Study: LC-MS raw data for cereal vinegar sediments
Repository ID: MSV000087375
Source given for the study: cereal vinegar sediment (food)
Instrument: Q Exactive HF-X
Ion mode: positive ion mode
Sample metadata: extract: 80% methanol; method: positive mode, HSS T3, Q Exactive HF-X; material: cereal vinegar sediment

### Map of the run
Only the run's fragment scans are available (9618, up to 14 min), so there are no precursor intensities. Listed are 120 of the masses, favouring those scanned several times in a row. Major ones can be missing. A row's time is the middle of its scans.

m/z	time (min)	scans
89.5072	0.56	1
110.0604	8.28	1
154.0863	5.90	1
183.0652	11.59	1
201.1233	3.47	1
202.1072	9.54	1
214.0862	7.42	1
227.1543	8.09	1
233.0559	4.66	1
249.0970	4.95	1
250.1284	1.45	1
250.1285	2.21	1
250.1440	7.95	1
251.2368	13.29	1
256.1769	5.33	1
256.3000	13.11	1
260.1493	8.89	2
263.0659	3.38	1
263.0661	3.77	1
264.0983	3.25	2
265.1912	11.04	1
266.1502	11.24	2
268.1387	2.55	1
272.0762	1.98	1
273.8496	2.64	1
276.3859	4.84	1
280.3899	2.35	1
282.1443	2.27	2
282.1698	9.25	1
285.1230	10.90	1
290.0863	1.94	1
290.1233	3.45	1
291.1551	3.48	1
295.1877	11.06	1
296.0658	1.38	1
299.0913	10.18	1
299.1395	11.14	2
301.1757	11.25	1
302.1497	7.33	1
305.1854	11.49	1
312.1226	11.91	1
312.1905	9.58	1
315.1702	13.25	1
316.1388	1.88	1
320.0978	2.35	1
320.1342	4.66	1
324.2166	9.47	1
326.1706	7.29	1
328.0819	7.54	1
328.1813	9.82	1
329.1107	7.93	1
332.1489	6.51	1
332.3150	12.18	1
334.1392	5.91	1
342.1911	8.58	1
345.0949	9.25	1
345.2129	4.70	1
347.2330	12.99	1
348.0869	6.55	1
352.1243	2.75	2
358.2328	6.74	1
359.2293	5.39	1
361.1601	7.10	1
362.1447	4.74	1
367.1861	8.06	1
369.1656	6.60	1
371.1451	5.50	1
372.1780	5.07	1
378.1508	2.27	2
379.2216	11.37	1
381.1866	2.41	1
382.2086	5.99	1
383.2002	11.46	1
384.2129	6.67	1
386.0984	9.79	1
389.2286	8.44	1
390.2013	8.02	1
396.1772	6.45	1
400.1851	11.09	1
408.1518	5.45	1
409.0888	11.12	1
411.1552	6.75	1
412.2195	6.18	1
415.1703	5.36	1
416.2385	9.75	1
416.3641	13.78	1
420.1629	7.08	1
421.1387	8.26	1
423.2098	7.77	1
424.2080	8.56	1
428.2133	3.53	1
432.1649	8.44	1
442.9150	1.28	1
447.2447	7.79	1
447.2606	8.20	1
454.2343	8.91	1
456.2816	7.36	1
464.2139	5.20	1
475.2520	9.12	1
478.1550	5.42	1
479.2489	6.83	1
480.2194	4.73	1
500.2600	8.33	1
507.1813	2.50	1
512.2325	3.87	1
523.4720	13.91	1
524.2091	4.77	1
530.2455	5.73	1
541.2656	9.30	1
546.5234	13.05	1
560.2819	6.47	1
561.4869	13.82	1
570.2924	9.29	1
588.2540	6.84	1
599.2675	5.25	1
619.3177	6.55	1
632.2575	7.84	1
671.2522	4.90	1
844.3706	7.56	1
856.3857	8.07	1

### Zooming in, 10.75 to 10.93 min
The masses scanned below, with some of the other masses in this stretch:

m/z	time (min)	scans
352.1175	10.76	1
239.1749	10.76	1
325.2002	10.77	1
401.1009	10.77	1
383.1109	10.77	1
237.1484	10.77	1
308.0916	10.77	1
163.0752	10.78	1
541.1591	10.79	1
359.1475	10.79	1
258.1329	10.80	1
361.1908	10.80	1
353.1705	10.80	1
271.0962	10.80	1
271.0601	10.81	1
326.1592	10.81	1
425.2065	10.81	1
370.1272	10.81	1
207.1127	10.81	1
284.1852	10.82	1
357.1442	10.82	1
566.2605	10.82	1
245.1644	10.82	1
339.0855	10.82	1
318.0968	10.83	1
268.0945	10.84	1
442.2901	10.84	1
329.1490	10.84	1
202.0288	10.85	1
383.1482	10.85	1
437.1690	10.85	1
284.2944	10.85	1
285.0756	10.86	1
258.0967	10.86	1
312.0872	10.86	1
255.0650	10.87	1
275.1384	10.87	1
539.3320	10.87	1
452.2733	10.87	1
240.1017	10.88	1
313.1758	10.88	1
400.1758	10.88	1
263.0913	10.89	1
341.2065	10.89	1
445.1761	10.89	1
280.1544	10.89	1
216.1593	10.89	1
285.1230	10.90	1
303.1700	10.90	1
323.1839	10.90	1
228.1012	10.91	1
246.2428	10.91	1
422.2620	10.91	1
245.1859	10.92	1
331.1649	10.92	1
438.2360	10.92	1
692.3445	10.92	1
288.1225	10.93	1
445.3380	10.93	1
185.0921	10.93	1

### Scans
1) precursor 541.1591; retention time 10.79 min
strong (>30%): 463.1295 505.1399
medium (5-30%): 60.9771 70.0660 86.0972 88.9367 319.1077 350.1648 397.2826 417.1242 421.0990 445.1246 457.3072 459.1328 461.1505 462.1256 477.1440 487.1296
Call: Neutral losses: 2 H2O to 505.1399, 3 H2O to 487.1296, CH2O2 + H2O to 477.1440. Small ions: 86.0972 C5H12N+, 70.0660 C4H8N+. Formula: undetermined. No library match.

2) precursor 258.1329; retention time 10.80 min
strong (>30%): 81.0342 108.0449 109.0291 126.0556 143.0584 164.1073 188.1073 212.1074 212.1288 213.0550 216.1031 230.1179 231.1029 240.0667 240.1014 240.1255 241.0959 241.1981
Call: C12H20NO5+; most likely C12H19NO5 as [M+H]+. No structure assigned.

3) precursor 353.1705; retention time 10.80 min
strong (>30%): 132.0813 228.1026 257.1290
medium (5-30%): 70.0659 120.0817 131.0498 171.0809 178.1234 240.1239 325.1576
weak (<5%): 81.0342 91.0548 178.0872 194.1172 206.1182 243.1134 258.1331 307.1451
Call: Likely metal adduct ion. (p = 0.52)

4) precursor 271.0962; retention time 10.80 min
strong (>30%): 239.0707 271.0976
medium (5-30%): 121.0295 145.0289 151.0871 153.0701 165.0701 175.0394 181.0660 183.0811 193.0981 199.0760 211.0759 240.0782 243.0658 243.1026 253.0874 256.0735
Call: Ion formula C16H15O4+; adduct and structure open. (p = 1.00).
Peak assignments: 121.0295: C7H5O2+ | 145.0289: C9H5O2+ | 153.0701: C12H9+ | 165.0701: C13H9+ | 175.0394: C10H7O3+ (loss of C6H8O) | 181.0660: C13H9O+ (loss of C3H6O3) | 183.0811: C13H11O+ (loss of C3H4O3) | 199.0760: C13H11O2+ (loss of C3H4O2) | 211.0759: C14H11O2+ (loss of C2H4O2) | 239.0707: C15H11O3+ (loss of CH4O) | 240.0782: C15H12O3+• | 243.0658: C14H11O4+ (loss of C2H4) | 243.1026: C15H15O3+ (loss of CO) | 253.0874: C16H13O3+ (loss of H2O) | 256.0735: C15H12O4+• | 271.0976: precursor

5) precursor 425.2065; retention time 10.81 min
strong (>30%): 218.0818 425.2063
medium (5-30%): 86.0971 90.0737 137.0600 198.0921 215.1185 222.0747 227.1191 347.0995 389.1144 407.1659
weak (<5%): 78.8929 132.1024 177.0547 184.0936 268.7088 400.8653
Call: Small ions: 132.1024 C6H14NO2+, 86.0971 C5H12N+. Formula candidates: C24H29N2O5+, score 0.39. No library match.

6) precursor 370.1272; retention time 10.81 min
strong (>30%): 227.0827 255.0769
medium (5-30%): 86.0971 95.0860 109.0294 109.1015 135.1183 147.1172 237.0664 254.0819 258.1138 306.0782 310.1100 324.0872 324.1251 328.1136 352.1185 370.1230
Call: Neutral losses: H2O to 352.1185. Small ions: 147.1172 C11H15+, 109.1015 C8H13+, 109.0294 C6H5O2+, 95.0860 C7H11+, 86.0971 C5H12N+. Formula: undetermined. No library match.

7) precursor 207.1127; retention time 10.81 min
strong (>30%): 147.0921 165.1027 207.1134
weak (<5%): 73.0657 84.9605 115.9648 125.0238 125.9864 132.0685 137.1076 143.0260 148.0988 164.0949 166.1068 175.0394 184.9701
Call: Ion formula C11H15N2O2+; adduct and structure open. (p = 0.99).
Peak assignments: 147.0921: C9H11N2+ (loss of C2H4O2) | 165.1027: C9H13N2O+ (loss of C2H2O) | 207.1134: precursor

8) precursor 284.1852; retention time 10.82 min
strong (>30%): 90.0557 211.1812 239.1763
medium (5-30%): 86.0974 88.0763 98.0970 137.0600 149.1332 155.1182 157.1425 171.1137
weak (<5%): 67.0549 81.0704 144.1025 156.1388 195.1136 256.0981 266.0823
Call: Tentative composition C15H26NO4+.

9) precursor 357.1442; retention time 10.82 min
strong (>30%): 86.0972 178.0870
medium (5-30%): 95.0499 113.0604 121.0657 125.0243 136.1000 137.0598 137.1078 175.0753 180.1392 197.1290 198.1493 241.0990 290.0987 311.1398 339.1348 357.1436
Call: C19H21N2O5+ fits the precursor's mass; [M+H]+ of C19H20N2O5. Structure not assigned.
Peak assignments: 86.0972: C5H12N+ | 95.0499: C6H7O+ | 113.0604: C6H9O2+ | 121.0657: C8H9O+ | 125.0243: C6H5O3+ | 137.0598: C8H9O2+ | 137.1078: C8H13N2+ | 175.0753: C11H11O2+ | 178.0870: C10H12NO2+ | 241.0990: C14H13N2O2+ | 311.1398: C18H19N2O3+ (loss of CH2O2) | 339.1348: C19H19N2O4+ (loss of H2O) | 357.1436: precursor

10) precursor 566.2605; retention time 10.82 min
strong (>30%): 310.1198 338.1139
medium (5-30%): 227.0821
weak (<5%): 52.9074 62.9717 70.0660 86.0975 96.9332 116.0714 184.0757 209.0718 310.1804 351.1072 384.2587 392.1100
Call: C29H36N5O7+; most likely C29H35N5O7 as [M+H]+. No structure assigned. (p = 0.98). Class: Carboxylic acids and derivatives.
Peak assignments: 227.0821: C13H11N2O2+ | 310.1198: C17H16N3O3+ | 338.1139: C18H16N3O4+
Chance of each structure for C29H35N5O7 [M+H]+: Cc1nc(C(=O)NC(CCC(=O)O)C(=O)NC(CC(C)C)C(=O)N2CCCC2C(=O)O)cc2c1[nH]c1ccccc12 (in silico) 0.07 | CCC(C)C(NC(=O)C(CCC(=O)O)NC(=O)c1cc2c([nH]c3ccccc32)c(C)n1)C(=O)N1CCCC1C(=O)O (in silico) 0.07 | not listed 0.86

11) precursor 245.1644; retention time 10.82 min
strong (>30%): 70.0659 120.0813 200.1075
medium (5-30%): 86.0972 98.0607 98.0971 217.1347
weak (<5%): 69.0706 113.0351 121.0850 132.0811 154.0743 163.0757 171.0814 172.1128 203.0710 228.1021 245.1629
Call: Tentative composition C15H21N2O+. (p = 0.84).
Peak assignments: 70.0659: C4H8N+ | 86.0972: C5H12N+ | 98.0607: C5H8NO+ | 98.0971: C6H12N+ | 120.0813: C8H10N+ | 200.1075: C13H14NO+ (loss of C2H7N) | 217.1347: C13H17N2O+ (loss of C2H4)

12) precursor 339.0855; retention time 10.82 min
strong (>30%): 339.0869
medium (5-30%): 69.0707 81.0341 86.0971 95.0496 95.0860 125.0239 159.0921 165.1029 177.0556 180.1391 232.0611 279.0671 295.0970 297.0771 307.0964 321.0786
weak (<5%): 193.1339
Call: Neutral losses: C2H2O to 297.0771, CO2 to 295.0970. Small ions: 165.1029 C9H13N2O+, 159.0921 C10H11N2+, 125.0239 C6H5O3+, 95.0860 C7H11+, 95.0496 C6H7O+, 86.0971 C5H12N+, 81.0341 C5H5O+, 69.0707 C5H9+. Formula: undetermined. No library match.

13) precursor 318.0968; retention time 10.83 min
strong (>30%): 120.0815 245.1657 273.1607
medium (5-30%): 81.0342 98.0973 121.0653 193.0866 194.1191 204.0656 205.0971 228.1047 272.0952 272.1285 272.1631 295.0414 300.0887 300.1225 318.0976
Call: Neutral losses: H2O to 300.0887. Small ions: 121.0653 C8H9O+, 120.0815 C8H10N+, 98.0973 C6H12N+, 81.0342 C5H5O+. Formula: undetermined. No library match.

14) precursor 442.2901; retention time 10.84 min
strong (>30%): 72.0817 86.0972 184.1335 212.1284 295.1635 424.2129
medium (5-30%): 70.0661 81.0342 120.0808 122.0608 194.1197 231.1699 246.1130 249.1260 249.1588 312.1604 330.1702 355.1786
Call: Small ions: 122.0608 C7H8NO+, 120.0808 C8H10N+, 86.0972 C5H12N+, 81.0342 C5H5O+, 72.0817 C4H10N+, 70.0661 C4H8N+. Formula: undetermined. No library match.

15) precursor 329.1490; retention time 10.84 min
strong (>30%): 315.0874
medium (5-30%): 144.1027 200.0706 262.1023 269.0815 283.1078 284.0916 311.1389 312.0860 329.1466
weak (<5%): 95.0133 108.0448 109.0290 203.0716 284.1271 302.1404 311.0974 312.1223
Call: Tentative composition C18H21N2O4+. A better scan would help confirm this. Some main peaks are unassigned, so the spectrum may be mixed.

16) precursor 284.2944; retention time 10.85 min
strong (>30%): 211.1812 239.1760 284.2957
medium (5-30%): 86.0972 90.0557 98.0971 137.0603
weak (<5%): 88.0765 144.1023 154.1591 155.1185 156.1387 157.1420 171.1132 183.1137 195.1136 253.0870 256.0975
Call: Small ions: 98.0971 C6H12N+, 86.0972 C5H12N+. Formula: undetermined. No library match.

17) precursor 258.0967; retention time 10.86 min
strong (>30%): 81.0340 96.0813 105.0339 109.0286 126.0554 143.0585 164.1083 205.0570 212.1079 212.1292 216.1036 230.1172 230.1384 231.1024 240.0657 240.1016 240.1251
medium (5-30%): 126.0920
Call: Neutral losses: C5H8O4 to 126.0554. Small ions: 126.0920 C7H12NO+, 126.0554 C6H8NO2+, 109.0286 C6H5O2+, 96.0813 C6H10N+, 81.0340 C5H5O+. Formula: undetermined. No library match.

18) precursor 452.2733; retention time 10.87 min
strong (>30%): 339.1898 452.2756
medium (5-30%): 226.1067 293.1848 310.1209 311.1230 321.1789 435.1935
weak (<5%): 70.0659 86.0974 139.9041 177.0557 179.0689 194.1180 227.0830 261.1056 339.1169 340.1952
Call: C21H39N3NaO6+; most likely C21H39N3O6 as [M+Na]+. No structure assigned. (p = 0.95).
Peak assignments: 86.0974: C5H12N+ | 194.1180: C11H16NO2+ | 226.1067: C9H17NNaO4+ | 293.1848: C14H26N2NaO3+ | 311.1230: C12H20N2NaO6+ | 321.1789: C15H26N2NaO4+ | 339.1898: C15H28N2NaO5+ | 452.2756: precursor

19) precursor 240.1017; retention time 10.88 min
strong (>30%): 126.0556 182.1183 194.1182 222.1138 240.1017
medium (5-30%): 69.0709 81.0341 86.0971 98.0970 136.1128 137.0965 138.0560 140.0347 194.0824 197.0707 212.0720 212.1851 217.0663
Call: Small ions: 138.0560 C7H8NO2+, 137.0965 C9H13O+, 136.1128 C9H14N+, 126.0556 C6H8NO2+, 98.0970 C6H12N+, 86.0971 C5H12N+, 81.0341 C5H5O+. Formula: undetermined. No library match.

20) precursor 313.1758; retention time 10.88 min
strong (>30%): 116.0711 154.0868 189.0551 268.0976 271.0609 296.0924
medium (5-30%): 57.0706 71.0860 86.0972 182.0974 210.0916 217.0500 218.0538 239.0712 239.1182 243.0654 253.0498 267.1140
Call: Small ions: 154.0868 C8H12NO2+, 116.0711 C5H10NO2+, 86.0972 C5H12N+, 71.0860 C5H11+, 57.0706 C4H9+. Formula: undetermined. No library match.

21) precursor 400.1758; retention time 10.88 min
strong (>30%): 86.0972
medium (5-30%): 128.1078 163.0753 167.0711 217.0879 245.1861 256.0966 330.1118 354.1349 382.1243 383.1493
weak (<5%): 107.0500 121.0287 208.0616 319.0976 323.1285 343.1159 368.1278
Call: Tentative composition C22H26NO6+. (p = 0.79).
Peak assignments: 86.0972: C5H12N+ | 107.0500: C7H7O+ | 121.0287: C7H5O2+ | 128.1078: C7H14NO+ | 163.0753: C10H11O2+ | 167.0711: C9H11O3+ | 208.0616: C10H10NO4+ | 217.0879: C13H13O3+ | 319.0976: C20H15O4+ | 323.1285: C20H19O4+ (loss of C2H7NO2) | 330.1118: C18H18O6+• | 354.1349: C20H20NO5+ (loss of C2H6O) | 383.1493: C22H23O6+ (loss of NH3)

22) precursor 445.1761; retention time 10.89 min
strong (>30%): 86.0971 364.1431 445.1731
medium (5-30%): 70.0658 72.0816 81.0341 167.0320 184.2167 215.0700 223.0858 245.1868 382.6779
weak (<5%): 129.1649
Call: Small ions: 129.1649 C9H21+, 86.0971 C5H12N+, 81.0341 C5H5O+, 72.0816 C4H10N+, 70.0658 C4H8N+. Formula candidates: C21H30N2NaO5S+, score 0.12. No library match.

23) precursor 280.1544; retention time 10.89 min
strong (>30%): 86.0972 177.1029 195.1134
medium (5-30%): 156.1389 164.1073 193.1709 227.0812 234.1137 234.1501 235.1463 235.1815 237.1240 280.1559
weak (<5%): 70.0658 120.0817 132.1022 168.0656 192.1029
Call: Tentative composition C15H22NO4+. Some main peaks are unassigned, so the spectrum may be mixed.

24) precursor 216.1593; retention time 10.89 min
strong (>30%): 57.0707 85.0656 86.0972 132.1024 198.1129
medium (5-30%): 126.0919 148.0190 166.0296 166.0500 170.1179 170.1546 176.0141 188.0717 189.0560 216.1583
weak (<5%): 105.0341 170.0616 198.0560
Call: C11H22NO3+; most likely C11H21NO3 as [M+H]+. No structure assigned. (p = 1.00).
Peak assignments: 57.0707: C4H9+ | 85.0656: C5H9O+ | 86.0972: C5H12N+ | 105.0341: C7H5O+ | 126.0919: C7H12NO+ (loss of C4H10O2) | 132.1024: C6H14NO2+ (loss of C5H8O) | 170.1179: C9H16NO2+ (loss of C2H6O) | 170.1546: C10H20NO+ (loss of CH2O2) | 216.1583: precursor

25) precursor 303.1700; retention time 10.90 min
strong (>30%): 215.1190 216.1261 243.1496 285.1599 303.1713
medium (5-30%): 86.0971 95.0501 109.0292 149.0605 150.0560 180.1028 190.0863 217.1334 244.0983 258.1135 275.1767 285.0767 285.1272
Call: Tentative composition C17H23N2O3+. (p = 0.51).
Peak assignments: 86.0971: C5H12N+ | 95.0501: C6H7O+ | 109.0292: C6H5O2+ | 149.0605: C9H9O2+ | 150.0560: C8H8NO2+ | 180.1028: C10H14NO2+ | 190.0863: C11H12NO2+ | 215.1190: C13H15N2O+ (loss of C4H8O2) | 216.1261: C13H16N2O+• | 243.1496: C15H19N2O+ (loss of C2H4O2) | 244.0983: C14H14NO3+ (loss of C3H9N) | 258.1135: C15H16NO3+ (loss of C2H7N) | 275.1767: C16H23N2O2+ (loss of CO) | 303.1713: precursor

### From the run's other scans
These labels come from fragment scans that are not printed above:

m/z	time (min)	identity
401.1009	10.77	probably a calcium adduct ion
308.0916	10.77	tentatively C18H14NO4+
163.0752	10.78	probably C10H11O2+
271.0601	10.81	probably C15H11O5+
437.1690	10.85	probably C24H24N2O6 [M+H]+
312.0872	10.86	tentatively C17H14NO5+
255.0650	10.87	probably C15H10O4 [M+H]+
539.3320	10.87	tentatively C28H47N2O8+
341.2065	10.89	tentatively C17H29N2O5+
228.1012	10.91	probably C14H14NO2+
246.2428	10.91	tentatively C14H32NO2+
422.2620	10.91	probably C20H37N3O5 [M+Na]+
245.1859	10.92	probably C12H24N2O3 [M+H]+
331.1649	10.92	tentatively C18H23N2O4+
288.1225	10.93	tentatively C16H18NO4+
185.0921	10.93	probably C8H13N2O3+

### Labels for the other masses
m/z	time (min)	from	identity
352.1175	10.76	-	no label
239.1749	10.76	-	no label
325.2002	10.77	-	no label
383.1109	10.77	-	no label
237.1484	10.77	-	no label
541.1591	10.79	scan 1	no label
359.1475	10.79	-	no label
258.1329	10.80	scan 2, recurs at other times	probably C12H19NO5 [M+H]+ (perhaps background, or a peak's tail)
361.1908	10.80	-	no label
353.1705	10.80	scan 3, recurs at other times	probably a metal adduct ion (perhaps background, or a peak's tail)
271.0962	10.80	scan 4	C16H15O4+
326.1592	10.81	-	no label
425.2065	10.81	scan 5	no label
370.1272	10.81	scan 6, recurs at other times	no label (perhaps background, or a peak's tail)
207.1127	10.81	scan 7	C11H15N2O2+
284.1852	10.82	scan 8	tentatively C15H26NO4+
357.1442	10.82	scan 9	probably C19H20N2O5 [M+H]+
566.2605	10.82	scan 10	probably C29H35N5O7 [M+H]+
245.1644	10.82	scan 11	tentatively C15H21N2O+
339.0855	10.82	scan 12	no label
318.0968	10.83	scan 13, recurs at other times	no label (perhaps background, or a peak's tail)
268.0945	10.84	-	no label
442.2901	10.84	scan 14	no label
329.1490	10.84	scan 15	tentatively C18H21N2O4+ (the spectrum may be mixed)
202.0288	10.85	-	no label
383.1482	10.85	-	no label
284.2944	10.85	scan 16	no label
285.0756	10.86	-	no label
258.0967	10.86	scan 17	no label
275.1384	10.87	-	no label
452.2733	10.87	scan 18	probably C21H39N3O6 [M+Na]+
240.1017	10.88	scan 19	no label
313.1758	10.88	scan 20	no label
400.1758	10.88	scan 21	tentatively C22H26NO6+
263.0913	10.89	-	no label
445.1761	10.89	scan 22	no label
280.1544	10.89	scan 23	tentatively C15H22NO4+ (the spectrum may be mixed)
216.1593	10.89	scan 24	probably C11H21NO3 [M+H]+
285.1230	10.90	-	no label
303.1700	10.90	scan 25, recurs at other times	tentatively C17H23N2O3+ (perhaps background, or a peak's tail)
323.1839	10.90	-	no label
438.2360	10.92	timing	probably [M+K]+ of the molecule that gives 422.2620 (C20H37N3O5)
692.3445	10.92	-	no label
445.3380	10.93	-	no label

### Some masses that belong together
- At 10.91 min, 2 masses probably come from one molecule, C20H37N3O5: 422.2620 [M+Na]+ and 438.2360 [M+K]+.